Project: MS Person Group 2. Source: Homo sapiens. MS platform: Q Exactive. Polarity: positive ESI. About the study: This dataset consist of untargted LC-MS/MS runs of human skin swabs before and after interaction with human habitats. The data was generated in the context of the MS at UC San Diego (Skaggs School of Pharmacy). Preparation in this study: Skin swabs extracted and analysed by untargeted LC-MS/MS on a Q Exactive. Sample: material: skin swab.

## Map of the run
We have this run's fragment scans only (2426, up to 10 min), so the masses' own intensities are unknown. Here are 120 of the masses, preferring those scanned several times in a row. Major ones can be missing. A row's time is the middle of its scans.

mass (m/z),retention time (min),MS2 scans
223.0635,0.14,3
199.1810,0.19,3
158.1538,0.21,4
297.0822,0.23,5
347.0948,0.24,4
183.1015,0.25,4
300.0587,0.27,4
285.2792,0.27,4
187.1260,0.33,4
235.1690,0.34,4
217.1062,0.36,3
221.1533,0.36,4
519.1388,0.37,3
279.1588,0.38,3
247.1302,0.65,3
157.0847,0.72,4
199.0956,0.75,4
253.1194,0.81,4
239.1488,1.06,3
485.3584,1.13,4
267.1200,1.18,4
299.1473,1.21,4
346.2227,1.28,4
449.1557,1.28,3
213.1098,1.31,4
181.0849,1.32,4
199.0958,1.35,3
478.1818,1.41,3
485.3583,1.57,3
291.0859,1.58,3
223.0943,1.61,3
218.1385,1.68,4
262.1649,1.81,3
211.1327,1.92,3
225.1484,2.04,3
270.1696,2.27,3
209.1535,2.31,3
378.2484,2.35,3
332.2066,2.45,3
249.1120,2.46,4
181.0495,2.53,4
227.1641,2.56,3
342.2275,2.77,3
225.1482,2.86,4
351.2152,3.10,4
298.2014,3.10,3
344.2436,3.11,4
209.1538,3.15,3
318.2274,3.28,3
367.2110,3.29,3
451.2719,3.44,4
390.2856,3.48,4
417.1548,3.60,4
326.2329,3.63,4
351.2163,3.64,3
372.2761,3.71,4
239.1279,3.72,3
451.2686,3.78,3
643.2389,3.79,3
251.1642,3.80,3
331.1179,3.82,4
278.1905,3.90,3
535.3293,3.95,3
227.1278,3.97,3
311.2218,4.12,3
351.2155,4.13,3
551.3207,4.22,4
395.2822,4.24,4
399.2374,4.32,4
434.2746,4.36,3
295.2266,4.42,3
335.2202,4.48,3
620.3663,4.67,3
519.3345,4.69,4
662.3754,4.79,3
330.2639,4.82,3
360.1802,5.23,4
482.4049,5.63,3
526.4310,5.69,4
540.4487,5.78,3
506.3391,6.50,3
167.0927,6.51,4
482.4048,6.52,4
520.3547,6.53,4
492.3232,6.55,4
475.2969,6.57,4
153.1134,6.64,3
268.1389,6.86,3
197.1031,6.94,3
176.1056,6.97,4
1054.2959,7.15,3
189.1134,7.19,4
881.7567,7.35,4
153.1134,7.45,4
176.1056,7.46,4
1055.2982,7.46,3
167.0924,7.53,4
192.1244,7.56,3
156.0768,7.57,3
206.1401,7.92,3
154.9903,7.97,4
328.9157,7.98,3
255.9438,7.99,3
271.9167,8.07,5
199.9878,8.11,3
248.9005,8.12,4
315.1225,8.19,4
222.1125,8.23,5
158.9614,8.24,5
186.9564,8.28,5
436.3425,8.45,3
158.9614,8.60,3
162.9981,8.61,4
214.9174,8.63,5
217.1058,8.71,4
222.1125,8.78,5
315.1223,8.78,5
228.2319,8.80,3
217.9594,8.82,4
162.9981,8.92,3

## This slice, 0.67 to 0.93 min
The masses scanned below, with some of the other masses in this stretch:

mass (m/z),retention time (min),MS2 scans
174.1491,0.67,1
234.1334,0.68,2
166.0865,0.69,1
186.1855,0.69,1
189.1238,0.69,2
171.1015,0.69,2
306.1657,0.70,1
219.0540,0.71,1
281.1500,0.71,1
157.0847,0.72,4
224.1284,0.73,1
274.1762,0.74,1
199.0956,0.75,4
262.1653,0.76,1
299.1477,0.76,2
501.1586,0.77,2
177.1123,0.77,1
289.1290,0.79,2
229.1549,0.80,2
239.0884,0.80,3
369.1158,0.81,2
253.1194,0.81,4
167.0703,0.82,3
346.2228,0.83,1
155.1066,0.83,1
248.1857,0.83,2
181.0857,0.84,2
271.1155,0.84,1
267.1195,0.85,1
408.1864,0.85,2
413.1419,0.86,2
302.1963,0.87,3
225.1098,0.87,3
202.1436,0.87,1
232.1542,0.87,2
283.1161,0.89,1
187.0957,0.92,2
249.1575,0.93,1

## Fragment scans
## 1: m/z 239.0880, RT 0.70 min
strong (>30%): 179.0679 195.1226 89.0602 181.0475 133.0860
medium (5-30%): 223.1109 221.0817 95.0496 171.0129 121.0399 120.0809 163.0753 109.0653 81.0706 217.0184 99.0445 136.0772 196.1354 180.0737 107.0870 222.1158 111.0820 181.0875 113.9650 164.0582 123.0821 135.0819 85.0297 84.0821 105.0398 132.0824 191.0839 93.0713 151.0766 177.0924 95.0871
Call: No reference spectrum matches. Formula: undetermined. Precursor loses C2H4O2 to 179.0679. By mass alone: 133.0860 C6H13O3+, 109.0653 C7H9O+, 99.0445 C5H7O2+, 95.0496 C6H7O+, 89.0602 C4H9O2+. Possible markers: 133.0860 (polyethylene glycol unit), 89.0602 (polyethylene glycol unit).

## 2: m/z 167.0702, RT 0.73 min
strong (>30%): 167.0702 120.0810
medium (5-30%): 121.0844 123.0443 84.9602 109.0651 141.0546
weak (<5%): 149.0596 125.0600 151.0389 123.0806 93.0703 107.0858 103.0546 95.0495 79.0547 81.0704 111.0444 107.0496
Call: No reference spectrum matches. Formula: undetermined. By mass alone: 141.0546 C7H9O3+, 125.0600 C7H9O2+, 123.0443 C7H7O2+, 109.0651 C7H9O+.

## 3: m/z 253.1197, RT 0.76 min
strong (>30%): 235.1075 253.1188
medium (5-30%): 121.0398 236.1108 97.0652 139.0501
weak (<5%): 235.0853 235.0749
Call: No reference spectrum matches. Formula: undetermined. By mass alone: 139.0501 C6H7N2O2+, 97.0652 C6H9O+.

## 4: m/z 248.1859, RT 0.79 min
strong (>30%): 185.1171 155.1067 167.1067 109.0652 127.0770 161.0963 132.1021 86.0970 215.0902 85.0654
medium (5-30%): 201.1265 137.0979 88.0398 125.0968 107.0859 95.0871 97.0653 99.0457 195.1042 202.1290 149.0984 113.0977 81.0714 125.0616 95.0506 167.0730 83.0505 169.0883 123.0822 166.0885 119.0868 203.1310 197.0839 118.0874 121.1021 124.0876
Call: Ion formula probably C12H26NO4+.
Assigned peaks: 85.0654 = C5H9O+; 97.0653 = C6H9O+; 107.0859 = C8H11+; 109.0652 = C7H9O+; 155.1067 = C9H15O2+; 167.1067 = C10H15O2+; 185.1171 = C10H17O3+

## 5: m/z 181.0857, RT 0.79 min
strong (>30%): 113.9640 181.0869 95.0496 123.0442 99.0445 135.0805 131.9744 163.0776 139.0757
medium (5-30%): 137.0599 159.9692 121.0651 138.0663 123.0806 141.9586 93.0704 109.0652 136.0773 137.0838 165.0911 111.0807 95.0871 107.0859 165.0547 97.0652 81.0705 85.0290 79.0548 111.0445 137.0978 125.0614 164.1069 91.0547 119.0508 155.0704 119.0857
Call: Ion formula probably C10H13O3+.
Assigned peaks: 79.0548 = C6H7+; 81.0705 = C6H9+; 85.0290 = C4H5O2+ (loss of C6H8O); 91.0547 = C7H7+ (loss of C3H6O3); 93.0704 = C7H9+ (loss of C3H4O3); 95.0496 = C6H7O+ (loss of C4H6O2); 97.0652 = C6H9O+ (loss of C4H4O2); 99.0445 = C5H7O2+ (loss of C5H6O); 107.0859 = C8H11+ (loss of C2H2O3); 109.0652 = C7H9O+ (loss of C3H4O2); 111.0445 = C6H7O2+ (loss of C4H6O); 111.0807 = C7H11O+ (loss of C3H2O2); 119.0857 = C9H11+ (loss of CH2O3); 121.0651 = C8H9O+ (loss of C2H4O2); 123.0442 = C7H7O2+ (loss of C3H6O); 137.0599 = C8H9O2+ (loss of C2H4O); 139.0757 = C8H11O2+ (loss of C2H2O); 155.0704 = C8H11O3+ (loss of C2H2); 165.0547 = C9H9O3+ (loss of CH4); 181.0869 = precursor

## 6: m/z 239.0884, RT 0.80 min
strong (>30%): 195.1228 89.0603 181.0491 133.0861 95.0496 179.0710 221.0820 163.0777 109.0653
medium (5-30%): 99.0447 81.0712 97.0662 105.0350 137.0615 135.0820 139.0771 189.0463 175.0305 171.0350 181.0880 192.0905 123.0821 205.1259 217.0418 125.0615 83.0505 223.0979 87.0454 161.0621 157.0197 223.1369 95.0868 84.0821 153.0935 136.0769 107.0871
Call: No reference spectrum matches. Formula: undetermined. By mass alone: 133.0861 C6H13O3+, 109.0653 C7H9O+, 99.0447 C5H7O2+, 95.0496 C6H7O+, 89.0603 C4H9O2+. Possible markers: 133.0861 (polyethylene glycol unit), 89.0603 (polyethylene glycol unit).

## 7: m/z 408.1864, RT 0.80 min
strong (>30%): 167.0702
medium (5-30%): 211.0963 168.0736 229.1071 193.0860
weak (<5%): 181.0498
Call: [M+NH4]+ of C17H26O10; a weak lead is COc1cc(CC(O)CO)cc(OC)c1OC1OC(CO)C(O)C(O)C1O or something close to it.
Assigned peaks: 167.0702 = C9H11O3+; 181.0498 = C9H9O4+; 193.0860 = C11H13O3+; 211.0963 = C11H15O4+; 229.1071 = C11H17O5+

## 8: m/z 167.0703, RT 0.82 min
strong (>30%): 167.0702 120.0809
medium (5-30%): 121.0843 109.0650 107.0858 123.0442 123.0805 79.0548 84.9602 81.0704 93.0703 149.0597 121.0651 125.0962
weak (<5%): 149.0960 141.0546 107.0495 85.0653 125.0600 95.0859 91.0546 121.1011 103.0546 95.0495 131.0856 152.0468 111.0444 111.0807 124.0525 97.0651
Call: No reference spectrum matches. Formula: undetermined. By mass alone: 141.0546 C7H9O3+, 125.0600 C7H9O2+, 123.0442 C7H7O2+, 121.0651 C8H9O+, 109.0650 C7H9O+, 107.0858 C8H11+, 107.0495 C7H7O+, 103.0546 C8H7+, 95.0859 C7H11+, 93.0703 C7H9+, 91.0546 C7H7+, 85.0653 C5H9O+, 81.0704 C6H9+, 79.0548 C6H7+.

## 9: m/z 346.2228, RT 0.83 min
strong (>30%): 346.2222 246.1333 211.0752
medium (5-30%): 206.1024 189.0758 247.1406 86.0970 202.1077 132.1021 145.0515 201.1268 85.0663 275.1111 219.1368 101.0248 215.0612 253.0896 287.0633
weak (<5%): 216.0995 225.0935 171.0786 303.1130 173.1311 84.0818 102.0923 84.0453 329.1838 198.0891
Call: C17H32NO6+; most likely C17H31NO6 as [M+H]+. No structure assigned. This scan alone may not settle the call.
Assigned peaks: 84.0453 = C4H6NO+; 86.0970 = C5H12N+; 102.0923 = C5H12NO+; 132.1021 = C6H14NO2+; 145.0515 = C9H7NO+•; 189.0758 = C8H13O5+; 201.1268 = C14H17O+; 202.1077 = C9H16NO4+; 206.1024 = C8H16NO5+; 246.1333 = C11H20NO5+; 346.2222 = precursor
Possible structures for C17H31NO6 [M+H]+ (probability): CC1(C)CC(OC(=O)CCC(=O)OCCO)CC(C)(C)N1CCO (in silico): 0.13; CC1(C)CC(OCCOC(=O)CCC(=O)O)CC(C)(C)N1CCO (in silico): 0.04; something else: 0.83

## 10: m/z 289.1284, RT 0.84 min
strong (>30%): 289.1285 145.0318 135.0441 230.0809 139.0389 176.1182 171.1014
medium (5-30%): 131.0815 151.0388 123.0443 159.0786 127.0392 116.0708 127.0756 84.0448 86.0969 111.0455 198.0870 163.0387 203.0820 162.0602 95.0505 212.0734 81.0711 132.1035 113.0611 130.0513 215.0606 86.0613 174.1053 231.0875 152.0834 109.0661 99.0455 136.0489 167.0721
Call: Ion formula probably C14H17N4O3+.
Assigned peaks: 84.0448 = C4H6NO+; 86.0969 = C5H12N+; 116.0708 = C5H10NO2+; 123.0443 = C7H7O2+; 127.0392 = C6H7O3+; 127.0756 = C7H11O2+; 131.0815 = C5H11N2O2+; 135.0441 = C8H7O2+; 139.0389 = C7H7O3+; 151.0388 = C8H7O3+; 159.0786 = C9H9N3+•; 163.0387 = C9H7O3+; 176.1182 = C10H14N3+; 198.0870 = C8H12N3O3+ (loss of C6H5N); 203.0820 = C11H11N2O2+ (loss of C3H6N2O); 230.0809 = C13H12NO3+ (loss of CH5N3); 231.0875 = C11H11N4O2+ (loss of C3H6O); 289.1285 = precursor

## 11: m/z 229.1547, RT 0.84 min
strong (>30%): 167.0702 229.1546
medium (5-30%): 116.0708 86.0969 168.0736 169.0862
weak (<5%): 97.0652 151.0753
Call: Composition C11H21N2O3+; not identified further. Some main peaks are unassigned, so the spectrum may be mixed.

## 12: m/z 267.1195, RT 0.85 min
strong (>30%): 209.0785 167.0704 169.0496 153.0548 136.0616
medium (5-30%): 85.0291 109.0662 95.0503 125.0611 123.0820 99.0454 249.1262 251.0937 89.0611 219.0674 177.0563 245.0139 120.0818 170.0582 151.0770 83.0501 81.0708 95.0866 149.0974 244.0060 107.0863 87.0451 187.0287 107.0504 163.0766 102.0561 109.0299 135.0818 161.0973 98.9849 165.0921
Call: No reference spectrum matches. Formula: undetermined. By mass alone: 136.0616 C5H6N5+. Possible markers: 136.0616 (protonated adenine).

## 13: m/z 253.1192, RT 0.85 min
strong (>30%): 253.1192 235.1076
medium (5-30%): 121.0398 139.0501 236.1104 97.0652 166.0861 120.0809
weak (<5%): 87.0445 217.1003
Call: C12H17N2O4+; most likely C12H16N2O4 as [M+H]+. No structure assigned.
Assigned peaks: 87.0445 = C4H7O2+; 97.0652 = C6H9O+; 120.0809 = C8H10N+; 121.0398 = C6H5N2O+; 139.0501 = C6H7N2O2+; 166.0861 = C9H12NO2+ (loss of C3H5NO2); 235.1076 = C12H15N2O3+ (loss of H2O); 253.1192 = precursor

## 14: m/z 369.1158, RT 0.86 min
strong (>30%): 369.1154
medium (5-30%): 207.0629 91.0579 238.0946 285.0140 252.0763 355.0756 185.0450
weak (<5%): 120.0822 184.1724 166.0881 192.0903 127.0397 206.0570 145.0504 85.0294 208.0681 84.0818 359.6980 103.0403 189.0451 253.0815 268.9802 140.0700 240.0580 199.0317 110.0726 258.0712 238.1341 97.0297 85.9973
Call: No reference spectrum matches. Formula: undetermined. Precursor loses C6H10O5 to 207.0629. By mass alone: 127.0397 C6H7O3+.

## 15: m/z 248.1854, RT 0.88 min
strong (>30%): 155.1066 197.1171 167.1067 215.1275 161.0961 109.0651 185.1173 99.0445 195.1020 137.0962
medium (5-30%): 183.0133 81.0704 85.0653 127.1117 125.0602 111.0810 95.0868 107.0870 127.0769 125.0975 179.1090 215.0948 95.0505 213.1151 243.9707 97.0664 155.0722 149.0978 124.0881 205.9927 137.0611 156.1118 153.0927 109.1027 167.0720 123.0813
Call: C12H26NO4+; most likely C12H22O4 as [M+NH4]+. No structure assigned.

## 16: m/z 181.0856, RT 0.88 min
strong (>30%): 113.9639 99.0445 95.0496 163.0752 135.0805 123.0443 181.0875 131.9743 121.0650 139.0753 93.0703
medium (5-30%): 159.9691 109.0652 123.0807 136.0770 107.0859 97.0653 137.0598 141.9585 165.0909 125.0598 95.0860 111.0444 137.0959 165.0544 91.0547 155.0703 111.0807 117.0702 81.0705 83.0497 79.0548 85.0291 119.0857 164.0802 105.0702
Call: Ion formula probably C10H13O3+.
Assigned peaks: 79.0548 = C6H7+; 81.0705 = C6H9+; 83.0497 = C5H7O+ (loss of C5H6O2); 85.0291 = C4H5O2+ (loss of C6H8O); 91.0547 = C7H7+ (loss of C3H6O3); 93.0703 = C7H9+ (loss of C3H4O3); 95.0496 = C6H7O+ (loss of C4H6O2); 95.0860 = C7H11+ (loss of C3H2O3); 97.0653 = C6H9O+ (loss of C4H4O2); 99.0445 = C5H7O2+ (loss of C5H6O); 105.0702 = C8H9+ (loss of C2H4O3); 107.0859 = C8H11+ (loss of C2H2O3); 109.0652 = C7H9O+ (loss of C3H4O2); 111.0444 = C6H7O2+ (loss of C4H6O); 111.0807 = C7H11O+ (loss of C3H2O2); 117.0702 = C9H9+ (loss of CH2O2 + H2O); 119.0857 = C9H11+ (loss of CH2O3); 121.0650 = C8H9O+ (loss of C2H4O2); 123.0443 = C7H7O2+ (loss of C3H6O); 125.0598 = C7H9O2+ (loss of C3H4O); 137.0598 = C8H9O2+ (loss of C2H4O); 137.0959 = C9H13O+ (loss of CO2); 139.0753 = C8H11O2+ (loss of C2H2O); 155.0703 = C8H11O3+ (loss of C2H2); 163.0752 = C10H11O2+ (loss of H2O); 165.0544 = C9H9O3+ (loss of CH4); 181.0875 = precursor

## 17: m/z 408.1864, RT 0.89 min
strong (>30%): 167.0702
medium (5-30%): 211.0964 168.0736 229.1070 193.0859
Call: [M+NH4]+ of C17H26O10; a weak lead is COc1cc(CC(O)CO)cc(OC)c1OC1OC(CO)C(O)C(O)C1O or something close to it.
Assigned peaks: 167.0702 = C9H11O3+; 193.0859 = C11H13O3+; 211.0964 = C11H15O4+; 229.1070 = C11H17O5+

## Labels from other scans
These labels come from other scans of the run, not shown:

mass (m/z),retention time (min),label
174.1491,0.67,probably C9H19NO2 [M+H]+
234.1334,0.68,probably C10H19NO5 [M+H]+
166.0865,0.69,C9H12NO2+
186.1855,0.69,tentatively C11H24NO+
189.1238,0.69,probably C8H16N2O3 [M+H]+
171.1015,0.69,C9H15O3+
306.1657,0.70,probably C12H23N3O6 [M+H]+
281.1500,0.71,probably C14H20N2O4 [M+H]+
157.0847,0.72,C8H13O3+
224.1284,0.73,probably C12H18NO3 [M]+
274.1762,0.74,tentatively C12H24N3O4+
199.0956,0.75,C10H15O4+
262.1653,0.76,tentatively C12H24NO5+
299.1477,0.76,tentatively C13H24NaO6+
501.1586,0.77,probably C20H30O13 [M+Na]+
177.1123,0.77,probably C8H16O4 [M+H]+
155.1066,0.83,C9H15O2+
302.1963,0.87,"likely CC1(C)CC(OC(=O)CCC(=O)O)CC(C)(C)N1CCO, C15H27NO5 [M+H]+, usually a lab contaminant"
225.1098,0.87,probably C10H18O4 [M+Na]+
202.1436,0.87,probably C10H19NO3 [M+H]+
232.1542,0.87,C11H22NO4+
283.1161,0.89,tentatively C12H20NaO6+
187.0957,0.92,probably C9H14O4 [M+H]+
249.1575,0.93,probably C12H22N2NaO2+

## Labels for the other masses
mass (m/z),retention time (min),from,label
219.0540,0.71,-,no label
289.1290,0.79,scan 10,tentatively C14H17N4O3+
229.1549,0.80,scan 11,probably C11H21N2O3+ (the spectrum may be mixed)
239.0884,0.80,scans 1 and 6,no label
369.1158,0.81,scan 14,no label
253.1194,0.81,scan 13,probably C12H16N2O4 [M+H]+
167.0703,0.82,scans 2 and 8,no label
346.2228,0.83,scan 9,probably C17H31NO6 [M+H]+
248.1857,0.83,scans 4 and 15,probably C12H22O4 [M+NH4]+
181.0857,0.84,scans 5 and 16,tentatively C10H13O3+
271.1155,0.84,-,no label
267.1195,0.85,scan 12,no label
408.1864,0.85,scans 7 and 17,"tentatively COc1cc(CC(O)CO)cc(OC)c1OC1OC(CO)C(O)C(O)C1O or an isomer, C17H26O10 [M+NH4]+"
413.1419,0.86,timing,probably [M+Na]+ of the molecule that gives 408.1864 (tentatively COc1cc(CC(O)CO)cc(OC)c1OC1OC(CO)C(O)C(O)C1O or an isomer)

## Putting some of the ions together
- At 0.85 min, 2 masses probably come from one molecule, tentatively COc1cc(CC(O)CO)cc(OC)c1OC1OC(CO)C(O)C(O)C1O or an isomer (C17H26O10): 408.1864 [M+NH4]+ and 413.1419 [M+Na]+.